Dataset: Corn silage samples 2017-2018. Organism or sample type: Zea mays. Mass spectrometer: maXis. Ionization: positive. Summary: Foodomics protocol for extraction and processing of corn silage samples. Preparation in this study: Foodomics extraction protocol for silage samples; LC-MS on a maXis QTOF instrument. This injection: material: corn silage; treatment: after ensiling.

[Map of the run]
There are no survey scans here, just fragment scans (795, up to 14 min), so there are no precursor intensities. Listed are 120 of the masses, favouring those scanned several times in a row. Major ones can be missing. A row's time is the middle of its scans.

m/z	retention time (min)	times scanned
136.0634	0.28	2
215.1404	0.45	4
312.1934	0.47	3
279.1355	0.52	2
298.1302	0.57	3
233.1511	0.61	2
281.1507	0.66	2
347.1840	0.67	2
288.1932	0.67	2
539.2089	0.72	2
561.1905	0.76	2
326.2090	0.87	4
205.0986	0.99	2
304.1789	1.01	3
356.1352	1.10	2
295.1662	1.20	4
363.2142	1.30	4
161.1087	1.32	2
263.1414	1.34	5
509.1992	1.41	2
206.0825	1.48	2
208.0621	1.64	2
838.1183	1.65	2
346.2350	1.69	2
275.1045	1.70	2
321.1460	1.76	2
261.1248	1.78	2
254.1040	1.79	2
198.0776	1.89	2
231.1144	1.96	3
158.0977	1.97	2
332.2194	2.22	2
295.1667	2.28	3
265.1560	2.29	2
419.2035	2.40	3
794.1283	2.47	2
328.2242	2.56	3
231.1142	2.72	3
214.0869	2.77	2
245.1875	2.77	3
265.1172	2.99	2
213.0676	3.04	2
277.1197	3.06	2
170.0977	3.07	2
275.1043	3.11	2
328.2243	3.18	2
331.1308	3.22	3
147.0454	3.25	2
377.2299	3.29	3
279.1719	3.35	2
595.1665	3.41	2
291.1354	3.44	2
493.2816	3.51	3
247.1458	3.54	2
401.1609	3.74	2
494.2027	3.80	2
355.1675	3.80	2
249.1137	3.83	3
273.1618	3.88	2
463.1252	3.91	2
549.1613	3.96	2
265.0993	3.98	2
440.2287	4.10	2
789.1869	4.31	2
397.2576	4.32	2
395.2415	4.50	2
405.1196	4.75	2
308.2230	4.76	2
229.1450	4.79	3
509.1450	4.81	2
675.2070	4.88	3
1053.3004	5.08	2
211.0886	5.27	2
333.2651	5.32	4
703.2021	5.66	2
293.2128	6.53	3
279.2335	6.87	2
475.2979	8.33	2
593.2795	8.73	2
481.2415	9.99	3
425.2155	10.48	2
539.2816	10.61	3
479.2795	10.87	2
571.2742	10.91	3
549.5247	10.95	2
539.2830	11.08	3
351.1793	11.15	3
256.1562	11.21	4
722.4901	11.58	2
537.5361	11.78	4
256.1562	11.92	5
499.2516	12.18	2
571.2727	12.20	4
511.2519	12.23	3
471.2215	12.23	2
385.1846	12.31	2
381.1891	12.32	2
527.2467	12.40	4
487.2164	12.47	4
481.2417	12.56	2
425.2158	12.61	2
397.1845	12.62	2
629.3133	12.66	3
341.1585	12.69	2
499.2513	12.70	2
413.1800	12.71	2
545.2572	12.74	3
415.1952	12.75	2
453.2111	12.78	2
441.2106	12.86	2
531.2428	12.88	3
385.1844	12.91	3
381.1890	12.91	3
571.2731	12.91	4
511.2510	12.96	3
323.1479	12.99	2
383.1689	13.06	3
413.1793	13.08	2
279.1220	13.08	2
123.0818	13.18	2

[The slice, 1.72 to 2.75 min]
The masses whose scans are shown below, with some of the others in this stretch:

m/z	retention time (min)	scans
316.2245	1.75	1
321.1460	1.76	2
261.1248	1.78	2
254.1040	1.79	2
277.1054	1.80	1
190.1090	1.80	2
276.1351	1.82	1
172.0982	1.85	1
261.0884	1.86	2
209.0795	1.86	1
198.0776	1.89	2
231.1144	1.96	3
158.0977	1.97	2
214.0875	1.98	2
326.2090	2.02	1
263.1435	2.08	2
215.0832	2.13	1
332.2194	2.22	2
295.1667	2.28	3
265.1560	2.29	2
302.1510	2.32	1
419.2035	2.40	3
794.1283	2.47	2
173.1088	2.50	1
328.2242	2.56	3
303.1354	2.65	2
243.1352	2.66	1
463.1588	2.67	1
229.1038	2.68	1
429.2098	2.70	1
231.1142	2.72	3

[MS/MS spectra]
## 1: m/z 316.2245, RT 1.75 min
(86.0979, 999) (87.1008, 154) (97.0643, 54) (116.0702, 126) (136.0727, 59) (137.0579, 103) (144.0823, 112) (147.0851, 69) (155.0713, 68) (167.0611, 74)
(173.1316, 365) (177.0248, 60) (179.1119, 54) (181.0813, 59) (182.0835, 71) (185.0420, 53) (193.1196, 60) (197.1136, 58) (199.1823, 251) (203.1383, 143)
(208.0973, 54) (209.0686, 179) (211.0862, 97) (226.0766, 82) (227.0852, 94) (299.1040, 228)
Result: C15H30N3O4+; most likely C15H29N3O4 as [M+H]+. No structure assigned. (p = 0.81).
Candidates for C15H29N3O4 [M+H]+, with the chance of each: Leu-Leu-Ala, CC(C)CC(N)C(=O)NC(CC(C)C)C(=O)NC(C)C(=O)O (0.23) | Leu-Ala-Leu, CC(C)CC(N)C(=O)NC(C)C(=O)NC(CC(C)C)C(=O)O (0.13) | Leu-Ile-Ala, CCC(C)C(NC(=O)C(N)CC(C)C)C(=O)NC(C)C(=O)O (0.07) | Ile-Ala-Ile, CCC(C)C(N)C(=O)NC(C)C(=O)NC(C(=O)O)C(C)CC (0.05) | Ile-Leu-Ala, CCC(C)C(N)C(=O)NC(CC(C)C)C(=O)NC(C)C(=O)O (0.05) | something else (0.47)
Fragment ions: 86.0979: C5H12N+ | 136.0727: C3H10N3O3+ | 137.0579: C3H9N2O4+ | 144.0823: C10H10N+ | 155.0713: C8H11O3+ | 193.1196: C7H17N2O4+ | 199.1823: C11H23N2O+

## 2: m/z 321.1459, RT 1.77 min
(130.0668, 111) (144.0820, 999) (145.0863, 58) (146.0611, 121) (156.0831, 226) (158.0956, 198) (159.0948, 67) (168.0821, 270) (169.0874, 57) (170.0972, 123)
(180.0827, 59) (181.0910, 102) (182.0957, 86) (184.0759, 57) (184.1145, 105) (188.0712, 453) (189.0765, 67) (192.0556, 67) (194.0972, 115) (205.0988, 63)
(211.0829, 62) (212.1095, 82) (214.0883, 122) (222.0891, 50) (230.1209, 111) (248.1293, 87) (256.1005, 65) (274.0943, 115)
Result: C16H21N2O5+; most likely C16H20N2O5 as [M+H]+. No structure assigned. (p = 0.87).
Candidates for C16H20N2O5 [M+H]+, with the chance of each: O=C(O)C1Cc2c([nH]c3ccccc23)C(CC(O)C(O)CO)N1 (in silico) (0.19) | something else (0.81)
Fragment ions: 130.0668: C9H8N+ | 144.0820: C10H10N+ | 146.0611: C9H8NO+ | 156.0831: C11H10N+ | 168.0821: C12H10N+ | 170.0972: C12H12N+ | 180.0827: C13H10N+ | 184.0759: C12H10NO+ | 184.1145: C13H14N+ | 188.0712: C11H10NO2+ | 194.0972: C14H12N+ | 205.0988: C11H13N2O2+ | 212.1095: C14H14NO+ | 214.0883: C13H12NO2+ | 230.1209: C14H16NO2+ loss of C2H5NO3 | 248.1293: C14H18NO3+ loss of C2H3NO2 | 256.1005: C15H14NO3+

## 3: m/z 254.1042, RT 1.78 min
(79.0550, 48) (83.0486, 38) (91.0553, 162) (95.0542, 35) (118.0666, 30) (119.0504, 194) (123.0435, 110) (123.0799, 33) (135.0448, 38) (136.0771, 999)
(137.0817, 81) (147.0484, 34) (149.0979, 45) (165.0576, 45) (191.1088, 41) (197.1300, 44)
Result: [M+H]+ of C12H15NO5; best candidate, uncertain: N-Lactoyl-tyrosine (N-Lac-Tyr), CC(O)C(=O)NC(Cc1ccc(O)cc1)C(=O)O. (p = 0.65). Likely class: Carboxylic acids and derivatives.
Candidates for C12H15NO5 [M+H]+, with the chance of each: N-Lactoyl-tyrosine (N-Lac-Tyr), CC(O)C(=O)NC(Cc1ccc(O)cc1)C(=O)O (0.65) | something else (0.35)
Fragment ions: 79.0550: C6H7+ | 91.0553: C7H7+ | 119.0504: C8H7O+ | 136.0771: C8H10NO+ | 149.0979: C10H13O+ | 165.0576: C9H9O3+ loss of C3H7NO2

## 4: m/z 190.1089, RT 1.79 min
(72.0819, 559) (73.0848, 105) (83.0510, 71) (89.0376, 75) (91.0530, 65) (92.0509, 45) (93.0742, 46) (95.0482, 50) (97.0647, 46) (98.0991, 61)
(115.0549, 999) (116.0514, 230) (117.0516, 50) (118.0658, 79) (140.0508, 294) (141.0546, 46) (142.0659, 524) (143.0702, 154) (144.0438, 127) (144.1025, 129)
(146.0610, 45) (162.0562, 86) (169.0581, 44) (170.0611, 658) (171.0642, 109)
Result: Ion formula probably C8H16NO4+. Another ion of the same compound would help confirm this. Much of the strong signal is not assigned to this ion.

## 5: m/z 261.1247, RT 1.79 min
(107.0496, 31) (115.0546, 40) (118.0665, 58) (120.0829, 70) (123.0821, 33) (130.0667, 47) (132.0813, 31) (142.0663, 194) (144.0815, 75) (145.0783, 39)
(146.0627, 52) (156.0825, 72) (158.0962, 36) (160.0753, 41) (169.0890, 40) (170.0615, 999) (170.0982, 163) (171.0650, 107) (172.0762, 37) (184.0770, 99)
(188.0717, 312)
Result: C14H17N2O3+; most likely C14H16N2O3 as [M+H]+. No structure assigned. (p = 0.79).
Fragment ions: 118.0665: C8H8N+ | 120.0829: C8H10N+ | 130.0667: C9H8N+ | 142.0663: C10H8N+ | 144.0815: C10H10N+ | 146.0627: C9H8NO+ | 156.0825: C11H10N+ | 170.0615: C11H8NO+ loss of C3H9NO2 | 170.0982: C12H12N+ loss of C2H5NO3 | 184.0770: C12H10NO+ loss of C2H7NO2 | 188.0717: C11H10NO2+ loss of C3H7NO

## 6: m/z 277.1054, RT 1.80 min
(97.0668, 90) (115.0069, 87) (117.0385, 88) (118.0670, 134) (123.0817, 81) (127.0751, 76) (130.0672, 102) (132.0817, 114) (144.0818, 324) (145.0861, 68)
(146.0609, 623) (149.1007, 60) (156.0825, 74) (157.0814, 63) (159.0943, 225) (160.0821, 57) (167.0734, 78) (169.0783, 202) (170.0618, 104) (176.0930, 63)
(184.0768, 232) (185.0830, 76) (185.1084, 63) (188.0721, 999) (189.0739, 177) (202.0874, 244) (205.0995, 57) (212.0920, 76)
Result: Small ions: 156.0825 C11H10N+, 144.0818 C10H10N+, 132.0817 C9H10N+, 97.0668 C6H9O+.

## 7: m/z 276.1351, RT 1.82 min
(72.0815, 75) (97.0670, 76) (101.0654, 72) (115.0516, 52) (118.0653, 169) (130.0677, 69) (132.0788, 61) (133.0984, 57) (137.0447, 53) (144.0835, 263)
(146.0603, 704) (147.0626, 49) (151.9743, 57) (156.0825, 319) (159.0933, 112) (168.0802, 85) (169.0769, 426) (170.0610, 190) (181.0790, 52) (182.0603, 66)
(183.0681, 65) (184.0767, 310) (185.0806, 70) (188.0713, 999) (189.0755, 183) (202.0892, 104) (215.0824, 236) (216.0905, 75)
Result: Tentative formulas, best first: C14H18N3O3+ 0.30. Small ions: 156.0825 C11H10N+, 97.0670 C6H9O+, 72.0815 C4H10N+.

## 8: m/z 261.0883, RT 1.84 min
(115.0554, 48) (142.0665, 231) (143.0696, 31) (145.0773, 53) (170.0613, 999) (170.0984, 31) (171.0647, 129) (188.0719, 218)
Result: [M+H]+ of C13H12N2O4; best candidate, uncertain: O=C(O)C1Cc2c([nH]c3ccccc23)C(C(=O)O)N1. (p = 0.59).
Candidates for C13H12N2O4 [M+H]+, with the chance of each: O=C(O)C1Cc2c([nH]c3ccccc23)C(C(=O)O)N1 (0.59) | something else (0.41)
Fragment ions: 115.0554: C9H7+ | 142.0665: C10H8N+ | 145.0773: C9H9N2+ | 170.0613: C11H8NO+ loss of C2H5NO3 | 188.0719: C11H10NO2+ loss of C2H3NO2

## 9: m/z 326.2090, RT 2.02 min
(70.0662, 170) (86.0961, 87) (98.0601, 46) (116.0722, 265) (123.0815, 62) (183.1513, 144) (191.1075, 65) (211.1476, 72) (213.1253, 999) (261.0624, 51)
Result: [M+H]+ of C16H27N3O4; a weak lead is Ile-Pro-Pro, CCC(C)C(N)C(=O)N1CCCC1C(=O)N1CCCC1C(=O)O or something close to it. (p = 0.52). Likely class: Polypeptides.
Candidates for C16H27N3O4 [M+H]+, with the chance of each: Ile-Pro-Pro, CCC(C)C(N)C(=O)N1CCCC1C(=O)N1CCCC1C(=O)O (0.34) | Leu-Pro-Pro, CC(C)CC(N)C(=O)N1CCCC1C(=O)N1CCCC1C(=O)O (0.30) | something else (0.36)
Fragment ions: 70.0662: C4H8N+ | 86.0961: C5H12N+ | 98.0601: C5H8NO+ | 116.0722: C5H10NO2+ | 123.0815: C8H11O+ | 183.1513: C10H19N2O+ | 191.1075: C12H15O2+ | 211.1476: C11H19N2O2+ | 213.1253: C10H17N2O3+

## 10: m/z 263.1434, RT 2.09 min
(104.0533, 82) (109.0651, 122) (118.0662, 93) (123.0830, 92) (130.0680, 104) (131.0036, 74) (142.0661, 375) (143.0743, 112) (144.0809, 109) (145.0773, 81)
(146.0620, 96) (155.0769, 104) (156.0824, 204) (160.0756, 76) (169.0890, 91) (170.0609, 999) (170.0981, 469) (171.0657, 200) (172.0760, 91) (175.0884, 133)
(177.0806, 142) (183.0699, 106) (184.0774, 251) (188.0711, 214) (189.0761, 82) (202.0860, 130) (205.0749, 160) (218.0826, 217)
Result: Unassigned.

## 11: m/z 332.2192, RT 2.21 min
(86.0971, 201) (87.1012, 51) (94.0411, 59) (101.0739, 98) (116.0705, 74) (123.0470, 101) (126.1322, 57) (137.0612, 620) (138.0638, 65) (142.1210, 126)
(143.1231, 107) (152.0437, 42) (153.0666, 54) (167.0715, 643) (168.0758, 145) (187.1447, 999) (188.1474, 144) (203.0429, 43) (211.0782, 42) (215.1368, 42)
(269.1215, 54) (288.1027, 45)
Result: Ion formula probably C15H30N3O5+. This spectrum alone may not be enough to confirm it. (p = 0.71).
Fragment ions: 86.0971: C5H12N+ | 94.0411: C4H4N3+ | 116.0705: C5H10NO2+ | 137.0612: C8H9O2+ | 153.0666: C7H9N2O2+ | 167.0715: C9H11O3+ | 187.1447: C9H19N2O2+

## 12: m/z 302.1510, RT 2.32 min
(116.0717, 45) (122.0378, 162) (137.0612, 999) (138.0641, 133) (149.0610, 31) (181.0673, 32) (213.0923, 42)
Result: Ion formula probably C16H20N3O3+. This spectrum alone may not be enough to confirm it. (p = 0.54).
Candidates for C16H19N3O3 [M+H]+, with the chance of each: prolyltryptophan, O=C(O)C(Cc1c[nH]c2ccccc12)NC(=O)C1CCCN1 (0.30) | something else (0.70)
Fragment ions: 116.0717: C5H10NO2+ | 137.0612: C8H9O2+ | 213.0923: C14H13O2+ loss of C2H7N3O

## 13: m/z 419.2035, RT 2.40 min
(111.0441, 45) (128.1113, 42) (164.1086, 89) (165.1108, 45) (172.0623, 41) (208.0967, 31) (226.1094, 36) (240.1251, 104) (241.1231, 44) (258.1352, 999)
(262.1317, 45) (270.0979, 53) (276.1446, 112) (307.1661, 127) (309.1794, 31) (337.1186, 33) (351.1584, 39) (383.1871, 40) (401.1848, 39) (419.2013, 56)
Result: Tentative formulas, best first: C18H31N2O9+ 0.09.

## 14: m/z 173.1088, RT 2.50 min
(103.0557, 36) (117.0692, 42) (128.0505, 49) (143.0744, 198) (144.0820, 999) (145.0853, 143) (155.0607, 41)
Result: Ion formula C11H13N2+; adduct and structure open. (p = 1.00).
Fragment ions: 128.0505: C9H6N+ loss of C2H7N | 144.0820: C10H10N+ loss of CH3N

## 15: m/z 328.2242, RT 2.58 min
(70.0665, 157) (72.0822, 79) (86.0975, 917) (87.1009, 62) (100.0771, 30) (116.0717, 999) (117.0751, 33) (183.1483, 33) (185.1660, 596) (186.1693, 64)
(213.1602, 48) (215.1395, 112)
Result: C16H30N3O4+; most likely C16H29N3O4 as [M+H]+. No structure assigned. (p = 0.98).
Candidates for C16H29N3O4 [M+H]+, with the chance of each: Ile-Val-Pro, CCC(C)C(N)C(=O)NC(C(=O)N1CCCC1C(=O)O)C(C)C (0.10) | Val-Ile-Pro, CCC(C)C(NC(=O)C(N)C(C)C)C(=O)N1CCCC1C(=O)O (0.08) | Leu-Val-Pro, CC(C)CC(N)C(=O)NC(C(=O)N1CCCC1C(=O)O)C(C)C (0.06) | Val-Leu-Pro, CC(C)CC(NC(=O)C(N)C(C)C)C(=O)N1CCCC1C(=O)O (0.04) | something else (0.72)
Fragment ions: 70.0665: C4H8N+ | 72.0822: C4H10N+ | 86.0975: C5H12N+ | 116.0717: C5H10NO2+ | 185.1660: C10H21N2O+ | 213.1602: C11H21N2O2+ | 215.1395: C10H19N2O3+

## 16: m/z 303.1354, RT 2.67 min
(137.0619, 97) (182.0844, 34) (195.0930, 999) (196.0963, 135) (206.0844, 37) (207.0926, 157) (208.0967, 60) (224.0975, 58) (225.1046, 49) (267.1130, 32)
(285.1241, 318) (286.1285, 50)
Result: [M+H]+ of C16H18N2O4; best candidate, uncertain: Aspergillspin B, OCC(O)C(O)CC(O)c1nccc2c1[nH]c1ccccc12. (p = 0.62).
Candidates for C16H18N2O4 [M+H]+, with the chance of each: Aspergillspin B, OCC(O)C(O)CC(O)c1nccc2c1[nH]c1ccccc12 (0.62) | something else (0.38)
Fragment ions: 137.0619: C8H9O2+ | 195.0930: C13H11N2+ | 207.0926: C14H11N2+ | 225.1046: C14H13N2O+ loss of C2H6O3 | 285.1241: C16H17N2O3+ loss of H2O

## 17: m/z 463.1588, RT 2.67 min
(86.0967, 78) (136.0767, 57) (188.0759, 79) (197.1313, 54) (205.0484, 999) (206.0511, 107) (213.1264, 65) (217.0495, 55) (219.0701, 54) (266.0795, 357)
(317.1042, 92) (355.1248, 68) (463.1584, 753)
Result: C21H28NaO10+; most likely C21H28O10 as [M+Na]+. No structure assigned. (p = 0.87).
Candidates for C21H28O10 [M+Na]+, with the chance of each: COc1cc(C(O)C(CO)Oc2c(OC)cc(C(O)C(O)CO)cc2OC)ccc1O (0.39) | something else (0.61)
Fragment ions: 205.0484: C9H10NaO4+ | 213.1264: C13H18NaO+ | 217.0495: C10H10NaO4+ | 463.1584: C21H28NaO10+ precursor

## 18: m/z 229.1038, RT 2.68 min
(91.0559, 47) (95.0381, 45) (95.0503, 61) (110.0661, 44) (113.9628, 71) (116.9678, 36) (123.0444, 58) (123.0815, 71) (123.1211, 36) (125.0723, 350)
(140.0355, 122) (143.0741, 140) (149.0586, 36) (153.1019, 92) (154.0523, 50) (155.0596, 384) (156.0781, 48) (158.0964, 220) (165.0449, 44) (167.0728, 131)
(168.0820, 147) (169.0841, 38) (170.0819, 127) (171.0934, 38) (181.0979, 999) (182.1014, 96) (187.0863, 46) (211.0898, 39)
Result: Ion formula probably C10H17N2O2S+. This spectrum alone may not be enough to confirm it. (p = 0.76).
Candidates for C10H16N2O2S [M+H]+, with the chance of each: cyclo(methionylpropyl), CSCCC1NC(=O)C2CCCN2C1=O (0.44) | something else (0.56)
Fragment ions: 91.0559: C7H7+ | 95.0503: C6H7O+ | 123.0444: C7H7O2+ | 123.0815: C8H11O+ | 125.0723: C6H9N2O+ | 181.0979: C9H13N2O2+ loss of CH4S

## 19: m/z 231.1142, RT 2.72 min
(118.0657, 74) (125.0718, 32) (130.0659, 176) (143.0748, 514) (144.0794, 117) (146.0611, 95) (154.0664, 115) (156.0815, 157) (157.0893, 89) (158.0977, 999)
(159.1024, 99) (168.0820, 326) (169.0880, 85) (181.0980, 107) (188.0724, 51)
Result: Neutral formula C13H14N2O2 ([M+H]+); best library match Tetrahydroharman-3-carboxylic acid, SMILES CC1NC(C(=O)O)Cc2c1[nH]c1ccccc21.
Fragment ions: 118.0657: C8H8N+ | 130.0659: C9H8N+ indolylmethyl (quinolinium) | 146.0611: C9H8NO+ loss of C4H7NO | 154.0664: C11H8N+ loss of C2H7NO2 | 156.0815: C11H10N+ loss of C2H5NO2 | 158.0977: C11H12N+ loss of C2H3NO2 | 168.0820: C12H10N+ loss of CH5NO2 | 188.0724: C11H10NO2+ loss of C2H5N

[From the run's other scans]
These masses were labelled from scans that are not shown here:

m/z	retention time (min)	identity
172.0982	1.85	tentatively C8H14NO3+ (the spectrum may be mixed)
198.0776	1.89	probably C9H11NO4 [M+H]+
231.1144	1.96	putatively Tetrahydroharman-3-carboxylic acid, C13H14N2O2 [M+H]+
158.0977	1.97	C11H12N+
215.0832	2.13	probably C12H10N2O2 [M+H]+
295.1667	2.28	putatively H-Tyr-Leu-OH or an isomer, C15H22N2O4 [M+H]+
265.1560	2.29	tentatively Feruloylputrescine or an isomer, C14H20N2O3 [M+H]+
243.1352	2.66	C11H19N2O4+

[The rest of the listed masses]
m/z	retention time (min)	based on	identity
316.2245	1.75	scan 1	probably C15H29N3O4 [M+H]+
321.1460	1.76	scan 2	probably C16H20N2O5 [M+H]+
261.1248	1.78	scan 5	probably C14H16N2O3 [M+H]+
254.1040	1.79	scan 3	tentatively N-Lactoyl-tyrosine (N-Lac-Tyr), C12H15NO5 [M+H]+
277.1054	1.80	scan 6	unassigned
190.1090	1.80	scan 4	tentatively C8H16NO4+ (the spectrum may be mixed)
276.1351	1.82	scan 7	unassigned
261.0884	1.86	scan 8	tentatively O=C(O)C1Cc2c([nH]c3ccccc23)C(C(=O)O)N1, C13H12N2O4 [M+H]+
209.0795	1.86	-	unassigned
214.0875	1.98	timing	probably [M+H-NH3]+ of the molecule that gives 231.1144 (putatively Tetrahydroharman-3-carboxylic acid)
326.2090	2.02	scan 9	tentatively Ile-Pro-Pro or an isomer, C16H27N3O4 [M+H]+
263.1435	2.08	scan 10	unassigned
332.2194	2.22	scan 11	tentatively C15H30N3O5+
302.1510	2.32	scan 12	tentatively C16H20N3O3+
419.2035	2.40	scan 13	unassigned
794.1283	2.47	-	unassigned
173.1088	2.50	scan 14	C11H13N2+
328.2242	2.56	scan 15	probably C16H29N3O4 [M+H]+
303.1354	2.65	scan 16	tentatively Aspergillspin B, C16H18N2O4 [M+H]+
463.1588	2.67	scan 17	probably C21H28O10 [M+Na]+
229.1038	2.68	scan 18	tentatively C10H17N2O2S+
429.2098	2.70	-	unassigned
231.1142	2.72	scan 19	putatively Tetrahydroharman-3-carboxylic acid, C13H14N2O2 [M+H]+

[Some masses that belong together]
- At 1.96 min, 2 masses probably come from one molecule, putatively Tetrahydroharman-3-carboxylic acid (C13H14N2O2): 231.1144 [M+H]+ and 214.0875 [M+H-NH3]+.